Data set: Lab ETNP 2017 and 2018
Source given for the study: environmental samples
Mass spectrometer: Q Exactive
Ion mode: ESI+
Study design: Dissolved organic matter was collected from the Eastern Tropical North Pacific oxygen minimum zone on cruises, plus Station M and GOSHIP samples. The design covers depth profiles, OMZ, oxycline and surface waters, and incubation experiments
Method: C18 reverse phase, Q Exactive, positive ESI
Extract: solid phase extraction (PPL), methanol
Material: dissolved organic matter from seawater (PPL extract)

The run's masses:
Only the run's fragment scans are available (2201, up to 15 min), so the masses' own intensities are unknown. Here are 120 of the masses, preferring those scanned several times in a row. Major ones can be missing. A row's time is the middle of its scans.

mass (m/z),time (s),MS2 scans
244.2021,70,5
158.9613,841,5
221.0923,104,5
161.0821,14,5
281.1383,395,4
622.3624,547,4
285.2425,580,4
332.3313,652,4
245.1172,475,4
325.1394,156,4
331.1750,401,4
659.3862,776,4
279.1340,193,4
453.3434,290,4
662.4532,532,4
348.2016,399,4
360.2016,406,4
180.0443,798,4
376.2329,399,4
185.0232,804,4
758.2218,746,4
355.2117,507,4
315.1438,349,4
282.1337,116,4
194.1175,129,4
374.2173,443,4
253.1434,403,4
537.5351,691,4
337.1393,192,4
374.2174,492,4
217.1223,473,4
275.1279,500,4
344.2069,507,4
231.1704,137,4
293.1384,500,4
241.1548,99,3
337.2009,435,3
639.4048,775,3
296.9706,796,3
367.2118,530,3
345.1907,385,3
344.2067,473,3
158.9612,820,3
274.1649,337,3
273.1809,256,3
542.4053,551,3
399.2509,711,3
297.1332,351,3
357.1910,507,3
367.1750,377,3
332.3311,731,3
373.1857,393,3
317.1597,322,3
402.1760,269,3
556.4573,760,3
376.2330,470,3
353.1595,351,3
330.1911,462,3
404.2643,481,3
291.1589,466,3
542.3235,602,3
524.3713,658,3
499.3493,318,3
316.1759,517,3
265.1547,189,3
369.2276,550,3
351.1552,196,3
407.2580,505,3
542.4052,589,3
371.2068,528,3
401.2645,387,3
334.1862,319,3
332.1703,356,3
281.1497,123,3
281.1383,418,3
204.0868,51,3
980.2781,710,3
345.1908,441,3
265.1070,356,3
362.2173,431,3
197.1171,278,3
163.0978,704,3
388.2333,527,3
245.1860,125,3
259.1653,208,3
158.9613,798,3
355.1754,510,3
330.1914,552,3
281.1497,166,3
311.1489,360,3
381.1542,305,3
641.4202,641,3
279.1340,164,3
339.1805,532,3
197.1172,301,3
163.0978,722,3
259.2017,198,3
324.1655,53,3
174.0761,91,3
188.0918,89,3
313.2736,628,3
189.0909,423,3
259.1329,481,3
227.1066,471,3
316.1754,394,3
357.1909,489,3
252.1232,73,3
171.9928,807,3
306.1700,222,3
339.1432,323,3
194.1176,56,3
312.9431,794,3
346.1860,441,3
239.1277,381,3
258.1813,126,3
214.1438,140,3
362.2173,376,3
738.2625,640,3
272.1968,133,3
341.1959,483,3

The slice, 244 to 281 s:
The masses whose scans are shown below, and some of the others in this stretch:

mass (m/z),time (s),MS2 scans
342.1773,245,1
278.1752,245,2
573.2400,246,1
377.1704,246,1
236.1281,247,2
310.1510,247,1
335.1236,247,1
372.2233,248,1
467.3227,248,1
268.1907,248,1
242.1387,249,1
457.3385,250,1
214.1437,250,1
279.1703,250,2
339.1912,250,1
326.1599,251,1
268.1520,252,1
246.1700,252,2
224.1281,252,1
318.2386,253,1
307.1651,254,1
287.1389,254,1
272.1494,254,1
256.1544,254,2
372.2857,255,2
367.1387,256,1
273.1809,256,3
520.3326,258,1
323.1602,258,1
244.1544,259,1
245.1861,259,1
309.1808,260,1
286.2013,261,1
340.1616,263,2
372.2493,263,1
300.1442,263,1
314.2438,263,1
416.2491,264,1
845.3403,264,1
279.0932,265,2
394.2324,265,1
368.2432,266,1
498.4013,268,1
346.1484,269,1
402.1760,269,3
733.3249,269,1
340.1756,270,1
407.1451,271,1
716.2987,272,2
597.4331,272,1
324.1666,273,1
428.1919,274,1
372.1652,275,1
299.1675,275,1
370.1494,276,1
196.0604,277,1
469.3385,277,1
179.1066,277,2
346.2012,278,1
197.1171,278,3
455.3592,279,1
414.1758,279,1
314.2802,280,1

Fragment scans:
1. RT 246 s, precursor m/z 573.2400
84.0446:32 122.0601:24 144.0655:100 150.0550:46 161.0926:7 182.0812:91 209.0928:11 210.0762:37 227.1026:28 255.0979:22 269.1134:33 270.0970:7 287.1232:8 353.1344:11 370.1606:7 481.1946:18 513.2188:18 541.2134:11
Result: The ion is C24H37N4O12+.
Fragment ions: 84.0446 C4H6NO+; 122.0601 C7H8NO+; 144.0655 C6H10NO3+; 150.0550 C8H8NO2+; 161.0926 C6H13N2O3+; 182.0812 C9H12NO3+; 209.0928 C10H13N2O3+; 210.0762 C10H12NO4+; 227.1026 C10H15N2O4+; 255.0979 C11H15N2O5+; 269.1134 C12H17N2O5+; 270.0970 C12H16NO6+; 287.1232 C12H19N2O6+; 353.1344 C16H21N2O7+; 370.1606 C16H24N3O7+; 513.2188 C22H33N4O10+; 541.2134 C23H33N4O11+

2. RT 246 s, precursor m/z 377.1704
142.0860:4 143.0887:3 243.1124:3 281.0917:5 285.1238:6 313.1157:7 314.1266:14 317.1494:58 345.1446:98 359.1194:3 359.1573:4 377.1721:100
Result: Ion C19H25N2O6+, likely [M+H]+ of C19H24N2O6; structure open.
Fragment ions: 281.0917 C16H13N2O3+; 285.1238 C16H17N2O3+; 314.1266 C17H18N2O4+•; 317.1494 C17H21N2O4+; 345.1446 C18H21N2O5+; 377.1721 C19H25N2O6+ (precursor)

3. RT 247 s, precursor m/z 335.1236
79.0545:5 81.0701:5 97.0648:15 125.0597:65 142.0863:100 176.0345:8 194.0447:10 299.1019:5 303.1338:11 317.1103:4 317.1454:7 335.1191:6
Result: Ion formula probably C16H19N2O6+.
Fragment ions: 79.0545 C6H7+; 81.0701 C6H9+; 97.0648 C6H9O+; 125.0597 C7H9O2+; 142.0863 C7H12NO2+; 176.0345 C9H6NO3+; 194.0447 C9H8NO4+; 299.1019 C16H15N2O4+

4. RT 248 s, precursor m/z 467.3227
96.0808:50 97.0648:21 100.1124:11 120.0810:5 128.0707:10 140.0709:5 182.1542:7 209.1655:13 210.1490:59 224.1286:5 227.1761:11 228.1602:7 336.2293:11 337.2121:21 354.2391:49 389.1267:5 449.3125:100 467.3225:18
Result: Ion C24H43N4O5+, likely [M+H]+ of C24H42N4O5; structure open.
Fragment ions: 96.0808 C6H10N+; 97.0648 C6H9O+; 100.1124 C6H14N+; 120.0810 C8H10N+; 128.0707 C6H10NO2+; 140.0709 C7H10NO2+; 182.1542 C11H20NO+; 209.1655 C12H21N2O+; 210.1490 C12H20NO2+; 224.1286 C12H18NO3+; 227.1761 C12H23N2O2+; 228.1602 C12H22NO3+; 337.2121 C18H29N2O4+; 354.2391 C18H32N3O4+; 449.3125 C24H41N4O4+; 467.3225 C24H43N4O5+ (precursor)

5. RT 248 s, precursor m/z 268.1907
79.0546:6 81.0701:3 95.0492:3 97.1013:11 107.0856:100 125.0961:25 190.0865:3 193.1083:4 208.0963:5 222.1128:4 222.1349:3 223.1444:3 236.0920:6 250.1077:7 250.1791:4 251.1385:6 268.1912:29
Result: The ion is C15H26NO3+.
Fragment ions: 79.0546 C6H7+; 97.1013 C7H13+; 107.0856 C8H11+; 125.0961 C8H13O+; 268.1912 C15H26NO3+ (precursor)

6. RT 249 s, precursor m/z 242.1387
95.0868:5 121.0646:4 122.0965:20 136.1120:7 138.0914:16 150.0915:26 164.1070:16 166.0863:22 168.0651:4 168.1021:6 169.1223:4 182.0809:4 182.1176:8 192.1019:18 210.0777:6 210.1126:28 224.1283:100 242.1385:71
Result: Ion C12H20NO4+, likely [M+H]+ of C12H19NO4; structure open.
Fragment ions: 122.0965 C8H12N+; 136.1120 C9H14N+; 138.0914 C8H12NO+; 150.0915 C9H12NO+; 164.1070 C10H14NO+; 166.0863 C9H12NO2+; 168.1021 C9H14NO2+; 169.1223 C10H17O2+; 182.1176 C10H16NO2+; 192.1019 C11H14NO2+; 210.1126 C11H16NO3+; 224.1283 C12H18NO3+; 242.1385 C12H20NO4+ (precursor)

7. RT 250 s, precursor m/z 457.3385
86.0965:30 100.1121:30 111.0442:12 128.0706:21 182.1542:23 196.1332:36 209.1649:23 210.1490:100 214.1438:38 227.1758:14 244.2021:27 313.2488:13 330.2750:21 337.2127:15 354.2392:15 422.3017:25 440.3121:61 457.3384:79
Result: Ion C23H45N4O5+, likely [M+H]+ of C23H44N4O5; structure open.
Fragment ions: 86.0965 C5H12N+; 100.1121 C6H14N+; 111.0442 C6H7O2+; 128.0706 C6H10NO2+; 182.1542 C11H20NO+; 196.1332 C11H18NO2+; 209.1649 C12H21N2O+; 210.1490 C12H20NO2+; 214.1438 C11H20NO3+; 227.1758 C12H23N2O2+; 244.2021 C12H26N3O2+; 313.2488 C17H33N2O3+; 330.2750 C17H36N3O3+; 354.2392 C18H32N3O4+; 422.3017 C23H40N3O4+; 440.3121 C23H42N3O5+; 457.3384 C23H45N4O5+ (precursor)

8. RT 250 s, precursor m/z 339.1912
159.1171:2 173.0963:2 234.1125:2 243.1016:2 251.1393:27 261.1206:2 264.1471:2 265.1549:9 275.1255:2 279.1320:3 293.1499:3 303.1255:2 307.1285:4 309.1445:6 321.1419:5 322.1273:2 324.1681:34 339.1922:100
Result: Neutral losses: C2H6O to 293.1499. Formula candidates: C17H27N2O5+, score 0.87. If right, neutral C17H26N2O5, [M+H]+. If C17H27N2O5+: assigned ions: 309.1445 C15H21N2O5+, 293.1499 C15H21N2O4+, 265.1549 C14H21N2O3+, 251.1393 C13H19N2O3+, 243.1016 C15H15O3+, 234.1125 C13H16NO3+, 173.0963 C12H13O+, 159.1171 C12H15+.

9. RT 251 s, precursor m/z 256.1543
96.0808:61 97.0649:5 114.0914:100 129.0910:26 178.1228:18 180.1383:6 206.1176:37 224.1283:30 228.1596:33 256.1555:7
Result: The ion is C13H22NO4+.
Fragment ions: 96.0808 C6H10N+; 97.0649 C6H9O+; 114.0914 C6H12NO+; 129.0910 C7H13O2+; 178.1228 C11H16NO+; 180.1383 C11H18NO+; 206.1176 C12H16NO2+; 224.1283 C12H18NO3+; 228.1596 C12H22NO3+; 256.1555 C13H22NO4+ (precursor)

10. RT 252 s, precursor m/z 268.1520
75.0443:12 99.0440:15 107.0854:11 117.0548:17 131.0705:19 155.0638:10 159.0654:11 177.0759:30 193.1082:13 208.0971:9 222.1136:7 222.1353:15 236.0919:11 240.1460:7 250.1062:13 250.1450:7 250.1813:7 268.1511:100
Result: Ion C12H23NNaO4+, likely [M+Na]+ of C12H23NO4; structure open. This ion alone may not settle the call.
Fragment ions: 75.0443 C3H7O2+; 99.0440 C5H7O2+; 107.0854 C8H11+; 117.0548 C5H9O3+; 131.0705 C6H11O3+; 159.0654 C7H11O4+; 268.1511 C12H23NNaO4+ (precursor)

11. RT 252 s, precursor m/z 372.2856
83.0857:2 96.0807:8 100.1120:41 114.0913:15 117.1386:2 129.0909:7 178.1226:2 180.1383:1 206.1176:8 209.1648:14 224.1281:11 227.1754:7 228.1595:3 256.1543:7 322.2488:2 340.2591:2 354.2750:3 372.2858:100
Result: Ion C19H38N3O4+, likely [M+H]+ of C19H37N3O4; structure open.
Fragment ions: 83.0857 C6H11+; 96.0807 C6H10N+; 100.1120 C6H14N+; 114.0913 C6H12NO+; 117.1386 C6H17N2+; 129.0909 C7H13O2+; 178.1226 C11H16NO+; 209.1648 C12H21N2O+; 227.1754 C12H23N2O2+; 228.1595 C12H22NO3+; 256.1543 C13H22NO4+; 340.2591 C18H34N3O3+; 354.2750 C19H36N3O3+; 372.2858 C19H38N3O4+ (precursor)

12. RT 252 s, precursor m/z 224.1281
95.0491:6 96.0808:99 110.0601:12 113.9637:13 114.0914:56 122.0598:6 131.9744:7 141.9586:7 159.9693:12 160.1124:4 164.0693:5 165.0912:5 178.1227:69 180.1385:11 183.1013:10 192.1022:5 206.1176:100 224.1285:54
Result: The ion is C12H18NO3+.
Fragment ions: 95.0491 C6H7O+; 96.0808 C6H10N+; 110.0601 C6H8NO+; 114.0914 C6H12NO+; 122.0598 C7H8NO+; 160.1124 C11H14N+; 165.0912 C10H13O2+; 178.1227 C11H16NO+; 180.1385 C11H18NO+; 183.1013 C10H15O3+; 192.1022 C11H14NO2+; 206.1176 C12H16NO2+; 224.1285 C12H18NO3+ (precursor)

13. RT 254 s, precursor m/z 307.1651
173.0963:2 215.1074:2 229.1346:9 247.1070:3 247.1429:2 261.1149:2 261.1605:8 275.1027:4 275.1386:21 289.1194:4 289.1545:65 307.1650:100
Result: Ion C16H23N2O4+, likely [M+H]+ of C16H22N2O4; structure open.
Fragment ions: 229.1346 C14H17N2O+; 247.1070 C13H15N2O3+; 261.1605 C15H21N2O2+; 275.1386 C15H19N2O3+; 289.1545 C16H21N2O3+; 307.1650 C16H23N2O4+ (precursor)

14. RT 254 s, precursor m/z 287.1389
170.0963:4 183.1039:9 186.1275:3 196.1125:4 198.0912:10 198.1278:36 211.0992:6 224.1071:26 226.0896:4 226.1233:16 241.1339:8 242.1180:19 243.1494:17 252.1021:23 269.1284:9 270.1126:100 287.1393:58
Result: Ion C16H19N2O3+, likely [M+H]+ of C16H18N2O3; structure open.
Fragment ions: 196.1125 C14H14N+; 198.0912 C13H12NO+; 198.1278 C14H16N+; 224.1071 C15H14NO+; 226.1233 C15H16NO+; 241.1339 C15H17N2O+; 242.1180 C15H16NO2+; 243.1494 C15H19N2O+; 252.1021 C16H14NO2+; 269.1284 C16H17N2O2+; 270.1126 C16H16NO3+; 287.1393 C16H19N2O3+ (precursor)

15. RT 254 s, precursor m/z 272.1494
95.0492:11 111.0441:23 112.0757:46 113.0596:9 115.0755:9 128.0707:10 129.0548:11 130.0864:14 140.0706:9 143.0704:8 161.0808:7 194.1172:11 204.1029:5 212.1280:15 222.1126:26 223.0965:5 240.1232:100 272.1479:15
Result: The ion is C13H22NO5+.
Fragment ions: 95.0492 C6H7O+; 111.0441 C6H7O2+; 112.0757 C6H10NO+; 113.0596 C6H9O2+; 115.0755 C6H11O2+; 128.0707 C6H10NO2+; 129.0548 C6H9O3+; 130.0864 C6H12NO2+; 140.0706 C7H10NO2+; 143.0704 C7H11O3+; 161.0808 C7H13O4+; 194.1172 C11H16NO2+; 204.1029 C12H14NO2+; 212.1280 C11H18NO3+; 222.1126 C12H16NO3+; 223.0965 C12H15O4+; 240.1232 C12H18NO4+; 272.1479 C13H22NO5+ (precursor)

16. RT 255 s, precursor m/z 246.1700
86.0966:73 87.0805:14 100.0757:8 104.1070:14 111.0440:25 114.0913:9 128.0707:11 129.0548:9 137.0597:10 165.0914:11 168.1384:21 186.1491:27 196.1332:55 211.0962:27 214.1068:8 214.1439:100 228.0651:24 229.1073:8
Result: Elutes with scan 10, and the two masses fit one molecule, C12H23NO4, as [M+Na]+ there and [M+H]+ here. So this ion is probably C12H24NO4+.
Fragment ions: 86.0966 C5H12N+; 87.0805 C5H11O+; 100.0757 C5H10NO+; 104.1070 C5H14NO+; 111.0440 C6H7O2+; 114.0913 C6H12NO+; 128.0707 C6H10NO2+; 129.0548 C6H9O3+; 165.0914 C10H13O2+; 168.1384 C10H18NO+; 186.1491 C10H20NO2+; 196.1332 C11H18NO2+; 214.1439 C11H20NO3+

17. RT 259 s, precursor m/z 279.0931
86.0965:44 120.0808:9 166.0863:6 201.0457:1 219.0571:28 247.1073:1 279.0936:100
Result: Formula only (level 4): ion C14H13F2N2O2+; adduct uncertain.
Fragment ions: 120.0808 C8H10N+; 166.0863 C9H12NO2+; 219.0571 C11H8FN2O2+; 279.0936 C14H13F2N2O2+ (precursor)

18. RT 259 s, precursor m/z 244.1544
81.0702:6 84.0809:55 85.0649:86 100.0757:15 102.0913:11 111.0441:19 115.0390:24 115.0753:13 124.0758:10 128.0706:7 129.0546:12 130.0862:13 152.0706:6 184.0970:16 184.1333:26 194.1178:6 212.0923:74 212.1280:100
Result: The ion is C12H22NO4+.
Fragment ions: 81.0702 C6H9+; 84.0809 C5H10N+; 85.0649 C5H9O+; 100.0757 C5H10NO+; 102.0913 C5H12NO+; 111.0441 C6H7O2+; 115.0390 C5H7O3+; 115.0753 C6H11O2+; 124.0758 C7H10NO+; 128.0706 C6H10NO2+; 129.0546 C6H9O3+; 130.0862 C6H12NO2+; 184.0970 C9H14NO3+; 184.1333 C10H18NO2+; 194.1178 C11H16NO2+; 212.1280 C11H18NO3+

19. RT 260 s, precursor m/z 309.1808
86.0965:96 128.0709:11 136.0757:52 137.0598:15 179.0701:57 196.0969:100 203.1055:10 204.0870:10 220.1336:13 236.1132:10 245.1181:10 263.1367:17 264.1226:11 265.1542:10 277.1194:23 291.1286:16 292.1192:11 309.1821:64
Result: Ion C16H25N2O4+, likely [M+H]+ of C16H24N2O4; structure open.
Fragment ions: 86.0965 C5H12N+; 128.0709 C6H10NO2+; 136.0757 C8H10NO+; 137.0598 C8H9O2+; 179.0701 C10H11O3+; 196.0969 C10H14NO3+; 220.1336 C13H18NO2+; 245.1181 C15H17O3+; 264.1226 C14H18NO4+; 265.1542 C14H21N2O3+; 309.1821 C16H25N2O4+ (precursor)
Ranked candidates for C16H24N2O4 [M+H]+: COC(=O)C(Cc1ccc(O)cc1)NC(=O)C(N)CC(C)C: 18%; none of these: 82%

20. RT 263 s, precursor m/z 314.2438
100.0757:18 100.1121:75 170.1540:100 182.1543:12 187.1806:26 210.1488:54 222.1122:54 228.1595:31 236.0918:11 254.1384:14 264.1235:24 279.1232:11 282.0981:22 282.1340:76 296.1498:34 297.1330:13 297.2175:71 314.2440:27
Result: Ion C16H32N3O3+, likely [M+H]+ of C16H31N3O3; structure open.
Fragment ions: 100.0757 C5H10NO+; 100.1121 C6H14N+; 170.1540 C10H20NO+; 182.1543 C11H20NO+; 187.1806 C10H23N2O+; 210.1488 C12H20NO2+; 228.1595 C12H22NO3+; 297.2175 C16H29N2O3+; 314.2440 C16H32N3O3+ (precursor)

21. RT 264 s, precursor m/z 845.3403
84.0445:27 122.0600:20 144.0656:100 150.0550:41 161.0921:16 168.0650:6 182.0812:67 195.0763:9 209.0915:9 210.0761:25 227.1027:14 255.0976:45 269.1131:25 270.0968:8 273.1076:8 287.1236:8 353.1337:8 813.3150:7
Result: Small ions: 161.0921 C6H13N2O3+, 144.0656 C6H10NO3+, 122.0600 C7H8NO+, 84.0445 C4H6NO+.

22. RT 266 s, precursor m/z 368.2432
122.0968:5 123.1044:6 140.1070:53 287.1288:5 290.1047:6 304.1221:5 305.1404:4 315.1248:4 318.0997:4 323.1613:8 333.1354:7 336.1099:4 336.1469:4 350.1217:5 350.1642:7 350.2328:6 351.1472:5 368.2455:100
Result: Ion C20H34NO5+, likely [M+H]+ of C20H33NO5; structure open.
Fragment ions: 122.0968 C8H12N+; 140.1070 C8H14NO+; 350.2328 C20H32NO4+; 368.2455 C20H34NO5+ (precursor)

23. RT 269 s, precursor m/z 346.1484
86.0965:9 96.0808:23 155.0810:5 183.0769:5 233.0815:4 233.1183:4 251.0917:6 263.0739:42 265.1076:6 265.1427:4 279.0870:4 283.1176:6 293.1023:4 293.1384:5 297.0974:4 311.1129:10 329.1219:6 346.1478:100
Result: Likely metal adduct ion.

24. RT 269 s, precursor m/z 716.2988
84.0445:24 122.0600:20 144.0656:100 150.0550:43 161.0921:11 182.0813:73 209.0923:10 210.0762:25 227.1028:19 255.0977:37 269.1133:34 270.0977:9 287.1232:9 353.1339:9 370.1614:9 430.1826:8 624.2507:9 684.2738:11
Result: Ion formula probably C30H46N5O15+.
Fragment ions: 84.0445 C4H6NO+; 122.0600 C7H8NO+; 144.0656 C6H10NO3+; 150.0550 C8H8NO2+; 161.0921 C6H13N2O3+; 182.0813 C9H12NO3+; 209.0923 C10H13N2O3+; 210.0762 C10H12NO4+; 227.1028 C10H15N2O4+; 255.0977 C11H15N2O5+; 269.1133 C12H17N2O5+; 287.1232 C12H19N2O6+; 353.1339 C16H21N2O7+; 370.1614 C16H24N3O7+; 430.1826 C18H28N3O9+; 624.2507 C27H38N5O12+; 684.2738 C29H42N5O14+

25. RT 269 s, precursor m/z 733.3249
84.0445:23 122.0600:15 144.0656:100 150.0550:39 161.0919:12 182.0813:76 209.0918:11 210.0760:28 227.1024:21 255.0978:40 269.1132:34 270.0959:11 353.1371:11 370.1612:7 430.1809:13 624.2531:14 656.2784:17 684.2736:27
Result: Ion C30H49N6O15+, likely [M+NH4]+ of C30H45N5O15; structure open.
Fragment ions: 84.0445 C4H6NO+; 122.0600 C7H8NO+; 144.0656 C6H10NO3+; 150.0550 C8H8NO2+; 161.0919 C6H13N2O3+; 182.0813 C9H12NO3+; 209.0918 C10H13N2O3+; 210.0760 C10H12NO4+; 227.1024 C10H15N2O4+; 255.0978 C11H15N2O5+; 269.1132 C12H17N2O5+; 270.0959 C10H14N4O5+•; 353.1371 C19H19N3O4+•; 370.1612 C16H24N3O7+; 656.2784 C28H42N5O13+; 684.2736 C29H42N5O14+

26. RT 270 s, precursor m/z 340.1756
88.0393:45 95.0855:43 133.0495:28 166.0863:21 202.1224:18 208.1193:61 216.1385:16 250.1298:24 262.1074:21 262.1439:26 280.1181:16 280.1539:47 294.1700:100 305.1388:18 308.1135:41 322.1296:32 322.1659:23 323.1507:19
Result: Neutral losses: H2O to 322.1659, H2O + NH3 to 305.1388, CH2O2 to 294.1700, C2H4O2 to 280.1539. Small ions: 166.0863 C9H12NO2+, 133.0495 C5H9O4+, 95.0855 C7H11+, 88.0393 C3H6NO2+.

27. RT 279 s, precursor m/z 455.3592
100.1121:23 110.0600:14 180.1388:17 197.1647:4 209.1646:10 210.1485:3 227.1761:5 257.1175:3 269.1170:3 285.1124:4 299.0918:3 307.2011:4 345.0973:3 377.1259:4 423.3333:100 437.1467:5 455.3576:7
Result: Neutral losses: CH4O to 423.3333. Small ions: 110.0600 C6H8NO+, 100.1121 C6H14N+. Formula candidates: C24H47N4O4+, score 0.40.

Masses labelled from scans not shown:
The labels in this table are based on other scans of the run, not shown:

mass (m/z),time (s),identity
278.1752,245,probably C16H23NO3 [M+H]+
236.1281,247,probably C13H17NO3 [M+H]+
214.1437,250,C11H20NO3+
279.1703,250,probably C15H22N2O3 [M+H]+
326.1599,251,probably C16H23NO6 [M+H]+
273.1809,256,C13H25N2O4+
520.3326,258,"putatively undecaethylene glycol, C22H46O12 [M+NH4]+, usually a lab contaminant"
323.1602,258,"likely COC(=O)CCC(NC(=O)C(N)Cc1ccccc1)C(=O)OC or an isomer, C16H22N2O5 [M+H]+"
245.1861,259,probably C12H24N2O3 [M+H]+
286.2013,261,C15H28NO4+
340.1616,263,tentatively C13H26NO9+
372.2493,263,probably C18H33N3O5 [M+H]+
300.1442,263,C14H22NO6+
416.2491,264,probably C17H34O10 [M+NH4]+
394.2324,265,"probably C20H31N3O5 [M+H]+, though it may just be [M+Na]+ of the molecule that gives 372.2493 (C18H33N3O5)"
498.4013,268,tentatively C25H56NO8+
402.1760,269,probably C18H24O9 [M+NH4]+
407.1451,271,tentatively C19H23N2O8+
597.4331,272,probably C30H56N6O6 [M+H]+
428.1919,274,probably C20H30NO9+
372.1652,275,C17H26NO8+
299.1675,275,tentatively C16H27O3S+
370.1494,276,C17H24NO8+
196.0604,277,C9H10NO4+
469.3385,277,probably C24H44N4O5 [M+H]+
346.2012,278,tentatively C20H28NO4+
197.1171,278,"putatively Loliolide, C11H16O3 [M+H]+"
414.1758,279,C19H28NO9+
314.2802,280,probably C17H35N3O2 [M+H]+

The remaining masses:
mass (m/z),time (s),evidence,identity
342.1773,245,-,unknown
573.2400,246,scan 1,C24H37N4O12+
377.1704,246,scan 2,probably C19H24N2O6 [M+H]+
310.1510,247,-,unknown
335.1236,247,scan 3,tentatively C16H19N2O6+
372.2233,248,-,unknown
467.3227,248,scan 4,probably C24H42N4O5 [M+H]+
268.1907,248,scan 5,C15H26NO3+
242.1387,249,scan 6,probably C12H19NO4 [M+H]+
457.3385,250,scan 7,probably C23H44N4O5 [M+H]+
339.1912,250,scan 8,unknown
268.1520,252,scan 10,probably C12H23NO4 [M+Na]+
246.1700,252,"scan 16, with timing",probably [M+H]+ of the molecule that gives 268.1520 (C12H23NO4)
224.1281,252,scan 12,C12H18NO3+
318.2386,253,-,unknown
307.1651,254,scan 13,probably C16H22N2O4 [M+H]+
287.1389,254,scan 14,probably C16H18N2O3 [M+H]+
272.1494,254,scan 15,C13H22NO5+
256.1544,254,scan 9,C13H22NO4+
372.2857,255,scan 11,probably C19H37N3O4 [M+H]+
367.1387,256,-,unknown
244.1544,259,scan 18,C12H22NO4+
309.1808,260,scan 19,probably C16H24N2O4 [M+H]+
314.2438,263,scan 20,probably C16H31N3O3 [M+H]+
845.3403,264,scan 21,unknown
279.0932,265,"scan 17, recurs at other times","C14H13F2N2O2+ (perhaps background, or a peak's tail)"
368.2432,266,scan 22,probably C20H33NO5 [M+H]+
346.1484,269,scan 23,probably a metal adduct ion
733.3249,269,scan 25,probably C30H45N5O15 [M+NH4]+
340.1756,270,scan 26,unknown
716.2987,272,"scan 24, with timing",probably [M+H]+ of the molecule that gives 733.3249 (C30H45N5O15)
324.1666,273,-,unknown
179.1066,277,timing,probably [M+H-H2O]+ of the molecule that gives 197.1171 (putatively Loliolide)
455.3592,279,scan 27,unknown

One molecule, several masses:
- At 252 s, 2 masses probably come from one molecule, C12H23NO4: 268.1520 [M+Na]+ and 246.1700 [M+H]+.
- At 269 s, 2 masses probably come from one molecule, C30H45N5O15: 733.3249 [M+NH4]+ and 716.2987 [M+H]+.
- At 278 s, 2 masses probably come from one molecule, putatively Loliolide (C11H16O3): 197.1171 [M+H]+ and 179.1066 [M+H-H2O]+.